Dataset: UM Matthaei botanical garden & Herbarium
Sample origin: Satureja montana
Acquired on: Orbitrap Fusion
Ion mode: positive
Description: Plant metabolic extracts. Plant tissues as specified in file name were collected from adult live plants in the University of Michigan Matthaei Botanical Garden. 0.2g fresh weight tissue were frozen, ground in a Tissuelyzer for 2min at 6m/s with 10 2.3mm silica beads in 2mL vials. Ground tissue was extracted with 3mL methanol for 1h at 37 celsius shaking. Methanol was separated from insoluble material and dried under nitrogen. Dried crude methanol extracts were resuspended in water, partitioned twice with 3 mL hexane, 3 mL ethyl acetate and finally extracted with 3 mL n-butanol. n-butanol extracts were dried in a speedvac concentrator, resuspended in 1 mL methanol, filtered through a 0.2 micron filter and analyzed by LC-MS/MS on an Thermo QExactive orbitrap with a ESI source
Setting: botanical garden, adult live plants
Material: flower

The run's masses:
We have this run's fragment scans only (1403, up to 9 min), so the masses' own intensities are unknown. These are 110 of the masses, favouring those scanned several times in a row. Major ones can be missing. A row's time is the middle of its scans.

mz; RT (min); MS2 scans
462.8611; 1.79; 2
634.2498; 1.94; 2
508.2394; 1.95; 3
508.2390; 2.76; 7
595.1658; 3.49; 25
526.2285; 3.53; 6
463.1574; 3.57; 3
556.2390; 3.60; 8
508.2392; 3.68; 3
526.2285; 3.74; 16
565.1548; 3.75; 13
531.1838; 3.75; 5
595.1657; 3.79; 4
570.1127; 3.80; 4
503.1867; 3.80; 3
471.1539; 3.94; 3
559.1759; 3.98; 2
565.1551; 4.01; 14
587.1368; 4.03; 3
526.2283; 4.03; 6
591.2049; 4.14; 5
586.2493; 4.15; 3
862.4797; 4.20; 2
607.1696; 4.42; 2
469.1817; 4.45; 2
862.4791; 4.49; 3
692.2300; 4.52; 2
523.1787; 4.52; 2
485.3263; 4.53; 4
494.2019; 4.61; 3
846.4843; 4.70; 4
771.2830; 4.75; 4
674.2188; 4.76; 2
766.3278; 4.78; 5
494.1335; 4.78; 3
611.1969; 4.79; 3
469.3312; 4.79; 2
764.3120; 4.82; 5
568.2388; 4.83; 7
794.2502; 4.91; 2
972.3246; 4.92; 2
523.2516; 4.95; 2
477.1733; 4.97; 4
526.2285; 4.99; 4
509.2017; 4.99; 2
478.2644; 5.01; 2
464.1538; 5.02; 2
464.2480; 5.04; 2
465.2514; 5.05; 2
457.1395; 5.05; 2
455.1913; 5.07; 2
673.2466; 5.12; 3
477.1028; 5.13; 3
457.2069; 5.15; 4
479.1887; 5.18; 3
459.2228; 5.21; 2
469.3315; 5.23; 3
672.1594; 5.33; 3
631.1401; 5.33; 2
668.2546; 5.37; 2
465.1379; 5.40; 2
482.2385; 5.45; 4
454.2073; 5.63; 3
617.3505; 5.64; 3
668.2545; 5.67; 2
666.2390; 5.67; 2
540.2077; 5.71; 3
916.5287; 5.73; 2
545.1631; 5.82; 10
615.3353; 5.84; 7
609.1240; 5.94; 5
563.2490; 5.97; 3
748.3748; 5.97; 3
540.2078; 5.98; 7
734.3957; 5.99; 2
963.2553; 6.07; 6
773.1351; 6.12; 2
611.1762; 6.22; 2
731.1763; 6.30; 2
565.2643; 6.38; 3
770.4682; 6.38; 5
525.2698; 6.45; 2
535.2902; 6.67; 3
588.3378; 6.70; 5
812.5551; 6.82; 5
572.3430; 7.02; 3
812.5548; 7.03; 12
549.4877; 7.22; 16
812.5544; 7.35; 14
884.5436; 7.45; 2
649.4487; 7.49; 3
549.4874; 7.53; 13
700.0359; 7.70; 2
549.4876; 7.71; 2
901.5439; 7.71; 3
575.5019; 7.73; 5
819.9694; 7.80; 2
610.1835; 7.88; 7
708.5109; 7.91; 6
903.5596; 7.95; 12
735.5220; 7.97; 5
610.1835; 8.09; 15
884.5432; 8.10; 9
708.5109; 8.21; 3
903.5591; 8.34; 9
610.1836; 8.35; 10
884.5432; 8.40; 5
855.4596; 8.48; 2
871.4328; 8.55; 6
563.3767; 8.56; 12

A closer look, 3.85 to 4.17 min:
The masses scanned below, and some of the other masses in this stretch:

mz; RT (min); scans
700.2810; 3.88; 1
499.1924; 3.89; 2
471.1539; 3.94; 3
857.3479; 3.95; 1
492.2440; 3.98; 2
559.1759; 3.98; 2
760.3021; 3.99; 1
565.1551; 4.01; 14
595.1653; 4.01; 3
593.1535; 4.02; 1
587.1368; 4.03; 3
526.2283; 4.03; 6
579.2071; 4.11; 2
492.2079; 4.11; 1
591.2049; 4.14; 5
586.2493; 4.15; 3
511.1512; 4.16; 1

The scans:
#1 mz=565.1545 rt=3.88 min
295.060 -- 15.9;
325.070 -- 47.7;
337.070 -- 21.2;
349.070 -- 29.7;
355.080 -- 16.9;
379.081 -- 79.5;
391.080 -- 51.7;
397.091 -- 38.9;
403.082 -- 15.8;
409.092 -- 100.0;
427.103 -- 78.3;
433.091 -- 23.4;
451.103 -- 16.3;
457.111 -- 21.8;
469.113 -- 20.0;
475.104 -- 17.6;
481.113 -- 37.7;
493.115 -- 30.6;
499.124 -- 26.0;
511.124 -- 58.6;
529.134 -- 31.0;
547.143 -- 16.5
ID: Ion formula C26H29O14+; adduct and structure open.
Assigned peaks: 295.060 C17H11O5+; 325.070 C18H13O6+; 337.070 C19H13O6+; 355.080 C19H15O7+; 397.091 C21H17O8+; 403.082 C23H15O7+; 427.103 C22H19O9+; 433.091 C24H17O8+; 451.103 C24H19O9+; 457.111 C23H21O10+; 469.113 C24H21O10+; 475.104 C26H19O9+; 481.113 C25H21O10+; 493.115 C26H21O10+; 499.124 C25H23O11+; 511.124 C26H23O11+ loss of 3 H2O; 529.134 C26H25O12+ loss of 2 H2O; 547.143 C26H27O13+ loss of H2O

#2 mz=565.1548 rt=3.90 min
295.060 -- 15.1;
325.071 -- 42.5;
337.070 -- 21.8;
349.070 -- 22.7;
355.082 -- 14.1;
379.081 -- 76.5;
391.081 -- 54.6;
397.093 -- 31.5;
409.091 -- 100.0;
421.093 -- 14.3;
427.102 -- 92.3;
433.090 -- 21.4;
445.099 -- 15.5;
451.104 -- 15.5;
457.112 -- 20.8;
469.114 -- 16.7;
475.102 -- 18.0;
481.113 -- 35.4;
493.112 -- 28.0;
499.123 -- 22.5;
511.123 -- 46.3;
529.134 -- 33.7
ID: Putatively Isoschaftoside (C26H28O14, [M+H]+): OC1C(CO)OC(c2c(O)c(C3OCC(O)C(O)C3O)c(O)c3c(=O)cc(-c4ccc(O)cc4)oc23)C(O)C1O The isomer Schaftoside (O=c1cc(-c2ccc(O)cc2)oc2c(C3OCC(O)C(O)C3O)c(O)c(C3OC(CO)C(O)C(O)C3O)c(O)c12) fits about as well.
Assigned peaks: 295.060 C17H11O5+; 325.071 C18H13O6+; 337.070 C19H13O6+; 355.082 C19H15O7+; 397.093 C21H17O8+; 421.093 C23H17O8+; 427.102 C22H19O9+; 433.090 C24H17O8+; 445.099 C18H21O13+; 451.104 C24H19O9+; 457.112 C23H21O10+; 469.114 C24H21O10+; 475.102 C26H19O9+; 481.113 C25H21O10+; 493.112 C26H21O10+; 499.123 C25H23O11+; 511.123 C26H23O11+ loss of 3 H2O; 529.134 C26H25O12+ loss of 2 H2O

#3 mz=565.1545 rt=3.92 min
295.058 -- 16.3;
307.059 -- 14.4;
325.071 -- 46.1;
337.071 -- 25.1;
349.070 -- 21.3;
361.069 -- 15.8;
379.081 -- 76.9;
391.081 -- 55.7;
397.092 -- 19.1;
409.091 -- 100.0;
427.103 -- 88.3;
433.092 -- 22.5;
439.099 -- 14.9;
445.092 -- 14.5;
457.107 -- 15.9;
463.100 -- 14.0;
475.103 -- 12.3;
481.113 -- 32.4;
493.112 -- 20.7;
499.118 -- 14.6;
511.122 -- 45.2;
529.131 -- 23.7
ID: [M+H]+, C26H28O14, O=c1cc(-c2ccc(O)cc2)oc2c(C3OC(CO)C(O)C(O)C3O)c(O)c(C3OCC(O)C(O)C3O)c(O)c12, Isoschaftoside [level 2] Ambiguous: Schaftoside (O=c1cc(-c2ccc(O)cc2)oc2c(C3OCC(O)C(O)C3O)c(O)c(C3OC(CO)C(O)C(O)C3O)c(O)c12) fits too.
Assigned peaks: 307.059 C18H11O5+; 325.071 C18H13O6+; 337.071 C19H13O6+; 397.092 C21H17O8+; 427.103 C22H19O9+; 433.092 C24H17O8+; 445.092 C25H17O8+; 475.103 C26H19O9+; 481.113 C25H21O10+; 493.112 C26H21O10+; 511.122 C26H23O11+ loss of 3 H2O

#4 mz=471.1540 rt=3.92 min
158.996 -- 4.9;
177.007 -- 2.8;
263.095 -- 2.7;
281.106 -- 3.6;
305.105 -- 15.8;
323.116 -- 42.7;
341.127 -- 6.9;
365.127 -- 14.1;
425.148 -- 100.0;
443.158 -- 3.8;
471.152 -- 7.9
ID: Losses from the precursor: CH2O2 to 425.148. Candidate ion formulas, none certain: C18H33O10P2+ 0.39; C23H29NaO7P+ 0.25; C19H27N4O8S+ 0.11.

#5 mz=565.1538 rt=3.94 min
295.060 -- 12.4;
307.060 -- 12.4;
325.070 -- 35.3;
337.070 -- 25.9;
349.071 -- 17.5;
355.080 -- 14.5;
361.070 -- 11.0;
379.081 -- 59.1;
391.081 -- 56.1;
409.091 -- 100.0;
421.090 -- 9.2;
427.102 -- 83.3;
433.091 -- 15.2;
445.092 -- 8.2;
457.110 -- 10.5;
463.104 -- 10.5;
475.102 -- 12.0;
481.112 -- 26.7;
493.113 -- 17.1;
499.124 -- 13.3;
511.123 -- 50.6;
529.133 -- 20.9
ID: [M+H]+, C26H28O14, O=c1cc(-c2ccc(O)cc2)oc2c(C3OC(CO)C(O)C(O)C3O)c(O)c(C3OCC(O)C(O)C3O)c(O)c12, Isoschaftoside [level 2] Alternative with the same formula: Schaftoside (O=c1cc(-c2ccc(O)cc2)oc2c(C3OCC(O)C(O)C3O)c(O)c(C3OC(CO)C(O)C(O)C3O)c(O)c12).
Assigned peaks: 295.060 C17H11O5+; 307.060 C18H11O5+; 325.070 C18H13O6+; 337.070 C19H13O6+; 355.080 C19H15O7+; 421.090 C23H17O8+; 427.102 C22H19O9+; 433.091 C24H17O8+; 445.092 C25H17O8+; 463.104 C25H19O9+; 475.102 C26H19O9+; 481.112 C25H21O10+; 493.113 C26H21O10+; 499.124 C25H23O11+; 511.123 C26H23O11+ loss of 3 H2O; 529.133 C26H25O12+ loss of 2 H2O

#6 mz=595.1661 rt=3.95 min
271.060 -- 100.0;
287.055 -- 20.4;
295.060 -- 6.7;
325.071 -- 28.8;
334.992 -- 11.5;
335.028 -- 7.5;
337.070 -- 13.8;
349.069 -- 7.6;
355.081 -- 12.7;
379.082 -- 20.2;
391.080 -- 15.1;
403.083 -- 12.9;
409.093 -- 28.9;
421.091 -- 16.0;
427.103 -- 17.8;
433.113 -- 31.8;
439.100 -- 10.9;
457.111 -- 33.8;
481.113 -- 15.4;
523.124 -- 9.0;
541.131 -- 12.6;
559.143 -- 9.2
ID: Ion formula C27H31O15+; adduct and structure open.
Assigned peaks: 271.060 C15H11O5+; 287.055 C15H11O6+; 295.060 C17H11O5+; 325.071 C18H13O6+; 337.070 C19H13O6+; 355.081 C19H15O7+; 427.103 C22H19O9+; 433.113 C21H21O10+; 457.111 C23H21O10+; 481.113 C25H21O10+; 523.124 C27H23O11+; 541.131 C27H25O12+ loss of 3 H2O; 559.143 C27H27O13+ loss of 2 H2O

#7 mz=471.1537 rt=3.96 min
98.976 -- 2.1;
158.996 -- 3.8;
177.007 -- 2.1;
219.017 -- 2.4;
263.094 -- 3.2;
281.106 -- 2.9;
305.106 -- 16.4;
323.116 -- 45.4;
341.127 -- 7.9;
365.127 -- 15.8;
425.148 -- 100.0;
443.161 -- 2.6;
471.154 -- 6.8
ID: Losses from the precursor: CH2O2 to 425.148. Candidate ion formulas, none certain: C19H27N4O8S+ 0.18.

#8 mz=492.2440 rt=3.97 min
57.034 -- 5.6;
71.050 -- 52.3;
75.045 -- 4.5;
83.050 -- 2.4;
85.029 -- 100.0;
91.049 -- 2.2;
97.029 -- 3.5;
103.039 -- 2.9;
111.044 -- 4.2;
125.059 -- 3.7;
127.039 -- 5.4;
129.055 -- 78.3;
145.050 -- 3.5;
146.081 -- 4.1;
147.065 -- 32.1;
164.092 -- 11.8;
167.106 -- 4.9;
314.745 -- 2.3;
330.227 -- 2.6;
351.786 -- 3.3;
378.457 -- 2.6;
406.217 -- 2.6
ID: Ion C22H38NO11+, likely [M+NH4]+ of C22H34O11; structure open.
Assigned peaks: 57.034 C3H5O+; 71.050 C4H7O+; 75.045 C3H7O2+; 85.029 C4H5O2+; 111.044 C6H7O2+; 127.039 C6H7O3+; 129.055 C6H9O3+; 147.065 C6H11O4+; 164.092 C6H14NO4+; 167.106 C10H15O2+

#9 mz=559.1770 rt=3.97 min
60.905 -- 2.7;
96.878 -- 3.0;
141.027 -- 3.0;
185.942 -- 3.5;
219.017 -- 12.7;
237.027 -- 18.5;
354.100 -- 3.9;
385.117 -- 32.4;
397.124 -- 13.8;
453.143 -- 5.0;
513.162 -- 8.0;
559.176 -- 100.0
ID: Ion formula probably C26H32NaO12+. This scan alone may not settle the call.

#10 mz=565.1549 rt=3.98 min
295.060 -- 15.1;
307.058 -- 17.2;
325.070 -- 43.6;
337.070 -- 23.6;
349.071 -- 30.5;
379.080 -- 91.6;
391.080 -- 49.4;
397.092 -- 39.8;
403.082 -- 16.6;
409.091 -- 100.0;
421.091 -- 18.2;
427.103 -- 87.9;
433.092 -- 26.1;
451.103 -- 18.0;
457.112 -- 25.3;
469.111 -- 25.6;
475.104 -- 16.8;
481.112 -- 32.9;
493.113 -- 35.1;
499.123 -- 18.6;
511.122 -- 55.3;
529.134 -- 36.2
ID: Ion formula C26H29O14+; adduct and structure open.
Assigned peaks: 295.060 C17H11O5+; 325.070 C18H13O6+; 337.070 C19H13O6+; 397.092 C21H17O8+; 403.082 C23H15O7+; 421.091 C23H17O8+; 427.103 C22H19O9+; 433.092 C24H17O8+; 451.103 C24H19O9+; 457.112 C23H21O10+; 469.111 C24H21O10+; 475.104 C26H19O9+; 481.112 C25H21O10+; 493.113 C26H21O10+; 499.123 C25H23O11+; 511.122 C26H23O11+ loss of 3 H2O; 529.134 C26H25O12+ loss of 2 H2O

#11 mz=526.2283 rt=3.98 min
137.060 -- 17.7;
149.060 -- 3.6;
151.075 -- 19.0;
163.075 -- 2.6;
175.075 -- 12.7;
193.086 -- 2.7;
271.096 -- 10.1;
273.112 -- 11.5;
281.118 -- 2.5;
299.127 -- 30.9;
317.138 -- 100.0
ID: [M+NH4]+ of C25H32O11; a weak lead is 4,7'-Epoxy-3'-methoxy-4',5,9,9'-lignanetetrol 9'-glucoside, COc1cc(C2Oc3c(O)cc(CCCO)cc3C2COC2OC(CO)C(O)C(O)C2O)ccc1O or something close to it. Likely class: 2-arylbenzofuran flavonoids.
Assigned peaks: 137.060 C8H9O2+; 151.075 C9H11O2+; 175.075 C11H11O2+; 271.096 C16H15O4+; 273.112 C16H17O4+; 299.127 C18H19O4+; 317.138 C18H21O5+
Structure candidates for C25H32O11 [M+NH4]+, most likely first: 4,7'-Epoxy-3'-methoxy-4',5,9,9'-lignanetetrol 9'-glucoside, COc1cc(C2Oc3c(O)cc(CCCO)cc3C2COC2OC(CO)C(O)C(O)C2O)ccc1O 0.28; Massonianoside D, COc1cc(C2Oc3c(O)cc(CCCO)cc3C2CO)ccc1OC1OC(CO)C(O)C(O)C1O 0.04; none of these 0.68

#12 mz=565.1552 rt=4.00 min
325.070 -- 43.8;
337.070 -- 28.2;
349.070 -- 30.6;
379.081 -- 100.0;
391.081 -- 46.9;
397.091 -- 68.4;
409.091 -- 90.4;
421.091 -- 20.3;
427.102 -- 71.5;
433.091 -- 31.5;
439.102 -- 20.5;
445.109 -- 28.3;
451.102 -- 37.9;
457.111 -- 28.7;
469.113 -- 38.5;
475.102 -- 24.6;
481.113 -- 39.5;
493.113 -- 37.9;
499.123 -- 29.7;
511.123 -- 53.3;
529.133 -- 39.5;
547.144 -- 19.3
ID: Ion formula C26H29O14+; adduct and structure open. Likely class: Flavonoids.
Assigned peaks: 325.070 C18H13O6+; 337.070 C19H13O6+; 397.091 C21H17O8+; 421.091 C23H17O8+; 427.102 C22H19O9+; 433.091 C24H17O8+; 439.102 C23H19O9+; 451.102 C24H19O9+; 457.111 C23H21O10+; 469.113 C24H21O10+; 475.102 C26H19O9+; 481.113 C25H21O10+; 493.113 C26H21O10+; 499.123 C25H23O11+; 511.123 C26H23O11+ loss of 3 H2O; 529.133 C26H25O12+ loss of 2 H2O; 547.144 C26H27O13+ loss of H2O

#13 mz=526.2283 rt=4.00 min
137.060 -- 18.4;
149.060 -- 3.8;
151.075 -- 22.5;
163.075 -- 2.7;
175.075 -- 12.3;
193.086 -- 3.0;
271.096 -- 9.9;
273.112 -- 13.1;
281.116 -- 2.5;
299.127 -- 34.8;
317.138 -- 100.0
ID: [M+NH4]+ of C25H32O11; a weak lead is 4,7'-Epoxy-3'-methoxy-4',5,9,9'-lignanetetrol 9'-glucoside, COc1cc(C2Oc3c(O)cc(CCCO)cc3C2COC2OC(CO)C(O)C(O)C2O)ccc1O or something close to it. Likely class: 2-arylbenzofuran flavonoids.
Assigned peaks: 137.060 C8H9O2+; 151.075 C9H11O2+; 175.075 C11H11O2+; 271.096 C16H15O4+; 273.112 C16H17O4+; 299.127 C18H19O4+; 317.138 C18H21O5+
Structure candidates for C25H32O11 [M+NH4]+, most likely first: 4,7'-Epoxy-3'-methoxy-4',5,9,9'-lignanetetrol 9'-glucoside, COc1cc(C2Oc3c(O)cc(CCCO)cc3C2COC2OC(CO)C(O)C(O)C2O)ccc1O 0.28; Massonianoside D, COc1cc(C2Oc3c(O)cc(CCCO)cc3C2CO)ccc1OC1OC(CO)C(O)C(O)C1O 0.04; none of these 0.68

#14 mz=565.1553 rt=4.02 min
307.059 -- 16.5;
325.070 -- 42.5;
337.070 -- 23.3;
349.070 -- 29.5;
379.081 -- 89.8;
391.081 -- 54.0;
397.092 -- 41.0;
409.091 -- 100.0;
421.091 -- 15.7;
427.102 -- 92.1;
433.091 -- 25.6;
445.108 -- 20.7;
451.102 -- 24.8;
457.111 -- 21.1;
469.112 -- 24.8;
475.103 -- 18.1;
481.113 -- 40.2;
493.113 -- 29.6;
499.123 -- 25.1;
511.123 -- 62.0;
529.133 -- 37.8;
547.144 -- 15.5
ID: [M+H]+, C26H28O14, O=c1cc(-c2ccc(O)cc2)oc2c(C3OC(CO)C(O)C(O)C3O)c(O)c(C3OCC(O)C(O)C3O)c(O)c12, Isoschaftoside [level 2] Alternative with the same formula: Schaftoside (O=c1cc(-c2ccc(O)cc2)oc2c(C3OCC(O)C(O)C3O)c(O)c(C3OC(CO)C(O)C(O)C3O)c(O)c12).
Assigned peaks: 307.059 C18H11O5+; 325.070 C18H13O6+; 337.070 C19H13O6+; 397.092 C21H17O8+; 421.091 C23H17O8+; 427.102 C22H19O9+; 433.091 C24H17O8+; 451.102 C24H19O9+; 457.111 C23H21O10+; 469.112 C24H21O10+; 475.103 C26H19O9+; 481.113 C25H21O10+; 493.113 C26H21O10+; 499.123 C25H23O11+; 511.123 C26H23O11+ loss of 3 H2O; 529.133 C26H25O12+ loss of 2 H2O

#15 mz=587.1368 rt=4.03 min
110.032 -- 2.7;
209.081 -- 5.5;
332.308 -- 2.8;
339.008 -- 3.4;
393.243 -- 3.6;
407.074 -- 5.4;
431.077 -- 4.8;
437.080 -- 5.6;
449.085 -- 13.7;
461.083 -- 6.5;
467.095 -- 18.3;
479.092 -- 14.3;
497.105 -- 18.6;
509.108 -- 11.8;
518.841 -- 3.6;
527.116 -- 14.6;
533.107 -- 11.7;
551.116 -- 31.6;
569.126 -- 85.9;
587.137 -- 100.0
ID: Comes out with scan 2, and together they fit one molecule, C26H28O14, as [M+H]+ there and [M+Na]+ here. From this scan alone: C26H28O14, [M+Na]+: Schaftoside or an isomer (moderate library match). c1(O)c(C2OC(CO)C(O)C(O)C2O)c(O)c(C2OCC(O)C(O)C2O)c2oc(-c3ccc(O)cc3)cc(=O)c12 The isomer Isoschaftoside (O=c1cc(-c2ccc(O)cc2)oc2c(C3OC(CO)C(O)C(O)C3O)c(O)c(C3OCC(O)C(O)C3O)c(O)c12) fits about as well.
Assigned peaks: 407.074 C20H16NaO8+; 431.077 C24H15O8+; 479.092 C23H20NaO10+; 527.116 C24H24NaO12+ loss of C2H4O2; 569.126 C26H26NaO13+ loss of H2O; 587.137 C26H28NaO14+ (precursor)

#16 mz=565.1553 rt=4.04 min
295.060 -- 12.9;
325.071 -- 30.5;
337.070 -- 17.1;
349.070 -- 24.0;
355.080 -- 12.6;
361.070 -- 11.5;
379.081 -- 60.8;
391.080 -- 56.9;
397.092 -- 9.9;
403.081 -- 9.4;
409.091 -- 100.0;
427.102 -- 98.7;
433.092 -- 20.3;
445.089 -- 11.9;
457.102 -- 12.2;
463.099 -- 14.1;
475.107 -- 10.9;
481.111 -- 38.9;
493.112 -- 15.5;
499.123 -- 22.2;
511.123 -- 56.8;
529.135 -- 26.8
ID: C26H28O14, seen as [M+H]+. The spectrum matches Isoschaftoside, O=c1cc(-c2ccc(O)cc2)oc2c(C3OC(CO)C(O)C(O)C3O)c(O)c(C3OCC(O)C(O)C3O)c(O)c12 (MSI level 2). The isomer Schaftoside (O=c1cc(-c2ccc(O)cc2)oc2c(C3OCC(O)C(O)C3O)c(O)c(C3OC(CO)C(O)C(O)C3O)c(O)c12) fits about as well.
Assigned peaks: 295.060 C17H11O5+; 325.071 C18H13O6+; 337.070 C19H13O6+; 355.080 C19H15O7+; 403.081 C23H15O7+; 427.102 C22H19O9+; 433.092 C24H17O8+; 475.107 C19H23O14+ loss of C7H6; 481.111 C25H21O10+; 493.112 C26H21O10+; 499.123 C25H23O11+; 511.123 C26H23O11+ loss of 3 H2O; 529.135 C26H25O12+ loss of 2 H2O

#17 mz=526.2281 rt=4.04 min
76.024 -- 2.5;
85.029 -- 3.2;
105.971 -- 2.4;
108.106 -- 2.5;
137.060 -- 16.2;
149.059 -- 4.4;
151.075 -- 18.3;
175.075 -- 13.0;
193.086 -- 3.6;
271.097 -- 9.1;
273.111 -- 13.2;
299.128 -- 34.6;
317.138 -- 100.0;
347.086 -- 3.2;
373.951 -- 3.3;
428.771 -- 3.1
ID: [M+NH4]+ of C25H32O11; a weak lead is 4,7'-Epoxy-3'-methoxy-4',5,9,9'-lignanetetrol 9'-glucoside, COc1cc(C2Oc3c(O)cc(CCCO)cc3C2COC2OC(CO)C(O)C(O)C2O)ccc1O or something close to it. Likely class: 2-arylbenzofuran flavonoids.
Assigned peaks: 137.060 C8H9O2+; 149.059 C9H9O2+; 151.075 C9H11O2+; 175.075 C11H11O2+; 271.097 C16H15O4+; 273.111 C16H17O4+; 299.128 C18H19O4+; 317.138 C18H21O5+
Structure candidates for C25H32O11 [M+NH4]+, most likely first: 4,7'-Epoxy-3'-methoxy-4',5,9,9'-lignanetetrol 9'-glucoside, COc1cc(C2Oc3c(O)cc(CCCO)cc3C2COC2OC(CO)C(O)C(O)C2O)ccc1O 0.28; Massonianoside D, COc1cc(C2Oc3c(O)cc(CCCO)cc3C2CO)ccc1OC1OC(CO)C(O)C(O)C1O 0.04; none of these 0.68

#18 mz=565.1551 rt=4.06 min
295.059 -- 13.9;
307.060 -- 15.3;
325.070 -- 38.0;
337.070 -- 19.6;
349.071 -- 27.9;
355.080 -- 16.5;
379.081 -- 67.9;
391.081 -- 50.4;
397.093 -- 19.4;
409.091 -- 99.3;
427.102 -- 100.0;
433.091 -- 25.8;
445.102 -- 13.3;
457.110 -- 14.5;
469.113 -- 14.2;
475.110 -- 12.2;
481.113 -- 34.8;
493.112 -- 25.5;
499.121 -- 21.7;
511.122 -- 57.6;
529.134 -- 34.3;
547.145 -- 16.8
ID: Neutral formula C26H28O14 ([M+H]+); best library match Isoschaftoside, SMILES O1C(CO)C(O)C(O)C(O)C1c1c(O)c(C2OCC(O)C(O)C2O)c(O)c2c(=O)cc(-c3ccc(O)cc3)oc12. The spectrum does not separate it from Schaftoside (O=c1cc(-c2ccc(O)cc2)oc2c(C3OCC(O)C(O)C3O)c(O)c(C3OC(CO)C(O)C(O)C3O)c(O)c12).
Assigned peaks: 295.059 C17H11O5+; 307.060 C18H11O5+; 325.070 C18H13O6+; 337.070 C19H13O6+; 355.080 C19H15O7+; 397.093 C21H17O8+; 427.102 C22H19O9+; 433.091 C24H17O8+; 457.110 C23H21O10+; 469.113 C24H21O10+; 481.113 C25H21O10+; 493.112 C26H21O10+; 499.121 C25H23O11+; 511.122 C26H23O11+ loss of 3 H2O; 529.134 C26H25O12+ loss of 2 H2O

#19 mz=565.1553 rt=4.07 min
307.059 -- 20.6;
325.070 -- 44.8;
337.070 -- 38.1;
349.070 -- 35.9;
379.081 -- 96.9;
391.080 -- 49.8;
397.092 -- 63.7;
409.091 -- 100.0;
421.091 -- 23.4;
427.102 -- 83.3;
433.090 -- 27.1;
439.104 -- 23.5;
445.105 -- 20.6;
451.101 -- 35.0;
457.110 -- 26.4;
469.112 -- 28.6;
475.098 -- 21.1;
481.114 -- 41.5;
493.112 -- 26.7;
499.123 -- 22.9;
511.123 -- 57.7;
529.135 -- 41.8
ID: Ion formula C26H29O14+; adduct and structure open. Likely class: Flavonoids.
Assigned peaks: 307.059 C18H11O5+; 325.070 C18H13O6+; 337.070 C19H13O6+; 397.092 C21H17O8+; 421.091 C23H17O8+; 427.102 C22H19O9+; 433.090 C24H17O8+; 439.104 C23H19O9+; 451.101 C24H19O9+; 469.112 C24H21O10+; 481.114 C25H21O10+; 493.112 C26H21O10+; 499.123 C25H23O11+; 511.123 C26H23O11+ loss of 3 H2O; 529.135 C26H25O12+ loss of 2 H2O

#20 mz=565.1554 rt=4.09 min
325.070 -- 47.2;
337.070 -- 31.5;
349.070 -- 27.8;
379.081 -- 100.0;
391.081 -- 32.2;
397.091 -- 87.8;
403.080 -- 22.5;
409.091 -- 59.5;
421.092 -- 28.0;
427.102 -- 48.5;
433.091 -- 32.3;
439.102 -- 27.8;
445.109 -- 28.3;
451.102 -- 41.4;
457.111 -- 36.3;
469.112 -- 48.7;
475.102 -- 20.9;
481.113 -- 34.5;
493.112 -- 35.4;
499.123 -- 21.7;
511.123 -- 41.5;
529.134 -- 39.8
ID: Ion formula C26H29O14+; adduct and structure open. Likely class: Flavonoids.
Assigned peaks: 325.070 C18H13O6+; 337.070 C19H13O6+; 397.091 C21H17O8+; 403.080 C23H15O7+; 421.092 C23H17O8+; 427.102 C22H19O9+; 433.091 C24H17O8+; 439.102 C23H19O9+; 451.102 C24H19O9+; 457.111 C23H21O10+; 469.112 C24H21O10+; 475.102 C26H19O9+; 481.113 C25H21O10+; 493.112 C26H21O10+; 499.123 C25H23O11+; 511.123 C26H23O11+ loss of 3 H2O; 529.134 C26H25O12+ loss of 2 H2O

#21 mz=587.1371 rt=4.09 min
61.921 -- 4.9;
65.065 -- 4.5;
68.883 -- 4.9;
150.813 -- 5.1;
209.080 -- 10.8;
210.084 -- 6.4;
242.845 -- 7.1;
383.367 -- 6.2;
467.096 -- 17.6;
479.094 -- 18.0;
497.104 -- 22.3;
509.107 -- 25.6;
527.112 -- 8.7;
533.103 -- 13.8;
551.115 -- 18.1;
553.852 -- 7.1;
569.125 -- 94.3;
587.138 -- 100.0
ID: Appears at about the same time as scan 2, and the two masses fit one molecule, C26H28O14, as [M+H]+ there and [M+Na]+ here. From this scan alone: Tentatively Schaftoside, O=c1cc(-c2ccc(O)cc2)oc2c(C3OCC(O)C(O)C3O)c(O)c(C3OC(CO)C(O)C(O)C3O)c(O)c12 (C26H28O14, [M+Na]+).
Assigned peaks: 209.080 C11H13O4+; 479.094 C23H20NaO10+; 497.104 C23H22NaO11+ loss of C3H6O3; 569.125 C26H26NaO13+ loss of H2O; 587.138 C26H28NaO14+ (precursor)
Structure candidates for C26H28O14 [M+Na]+, most likely first: Schaftoside, O=c1cc(-c2ccc(O)cc2)oc2c(C3OCC(O)C(O)C3O)c(O)c(C3OC(CO)C(O)C(O)C3O)c(O)c12 0.60; Isoschaftoside, O=c1cc(-c2ccc(O)cc2)oc2c(C3OC(CO)C(O)C(O)C3O)c(O)c(C3OCC(O)C(O)C3O)c(O)c12 0.11; COc1ccc(-c2cc(=O)c3c(O)c(C4OCC(O)C(O)C4O)c(O)c(C4OCC(O)C(O)C4O)c3o2)cc1O 0.03; none of these 0.26

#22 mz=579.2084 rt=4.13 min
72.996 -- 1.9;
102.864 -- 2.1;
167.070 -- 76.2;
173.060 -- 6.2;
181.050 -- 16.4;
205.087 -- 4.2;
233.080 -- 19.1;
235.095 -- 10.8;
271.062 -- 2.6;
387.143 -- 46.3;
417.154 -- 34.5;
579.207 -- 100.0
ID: Ion formula C28H35O13+; adduct and structure open. Likely class: Lignan glycosides.
Assigned peaks: 167.070 C9H11O3+; 173.060 C11H9O2+; 181.050 C9H9O4+; 205.087 C12H13O3+; 233.080 C13H13O4+; 235.095 C13H15O4+; 387.143 C21H23O7+; 417.154 C22H25O8+; 579.207 C28H35O13+ (precursor)
Structure candidates for C28H36O14 [M+H-H2O]+, most likely first: COc1cc(C2OCC3(OC4OC(CO)C(O)C(O)C4O)C(c4cc(OC)c(O)c(OC)c4)OCC23)cc(OC)c1O 0.15; none of these 0.85

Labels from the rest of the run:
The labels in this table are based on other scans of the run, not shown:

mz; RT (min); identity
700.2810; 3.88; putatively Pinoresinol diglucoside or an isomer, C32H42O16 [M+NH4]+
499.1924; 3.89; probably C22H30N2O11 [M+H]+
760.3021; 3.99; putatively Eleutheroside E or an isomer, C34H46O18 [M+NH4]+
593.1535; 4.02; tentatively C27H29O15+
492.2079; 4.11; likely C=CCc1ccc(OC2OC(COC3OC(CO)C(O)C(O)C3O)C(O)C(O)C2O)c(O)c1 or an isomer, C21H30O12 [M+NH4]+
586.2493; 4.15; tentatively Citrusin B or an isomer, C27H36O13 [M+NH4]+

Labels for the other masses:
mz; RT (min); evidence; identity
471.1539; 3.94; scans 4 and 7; no label
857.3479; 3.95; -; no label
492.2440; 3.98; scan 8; probably C22H34O11 [M+NH4]+
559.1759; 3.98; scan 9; tentatively C26H32NaO12+
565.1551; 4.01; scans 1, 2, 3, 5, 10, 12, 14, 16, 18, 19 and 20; putatively Isoschaftoside or an isomer, C26H28O14 [M+H]+
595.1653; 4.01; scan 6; C27H31O15+
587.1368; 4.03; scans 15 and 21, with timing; tentatively Schaftoside or an isomer, C26H28O14 [M+Na]+, though it may just be [M+Na]+ of the molecule that gives 565.1551 (putatively Isoschaftoside or an isomer)
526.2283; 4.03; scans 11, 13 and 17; tentatively 4,7'-Epoxy-3'-methoxy-4',5,9,9'-lignanetetrol 9'-glucoside or an isomer, C25H32O11 [M+NH4]+
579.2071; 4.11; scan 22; C28H35O13+
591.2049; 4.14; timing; probably [M+Na]+ of the molecule that gives 586.2493 (tentatively Citrusin B or an isomer)
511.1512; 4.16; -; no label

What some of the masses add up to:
- At 4.15 min, 2 masses probably come from one molecule, tentatively Citrusin B or an isomer (C27H36O13): 586.2493 [M+NH4]+ and 591.2049 [M+Na]+.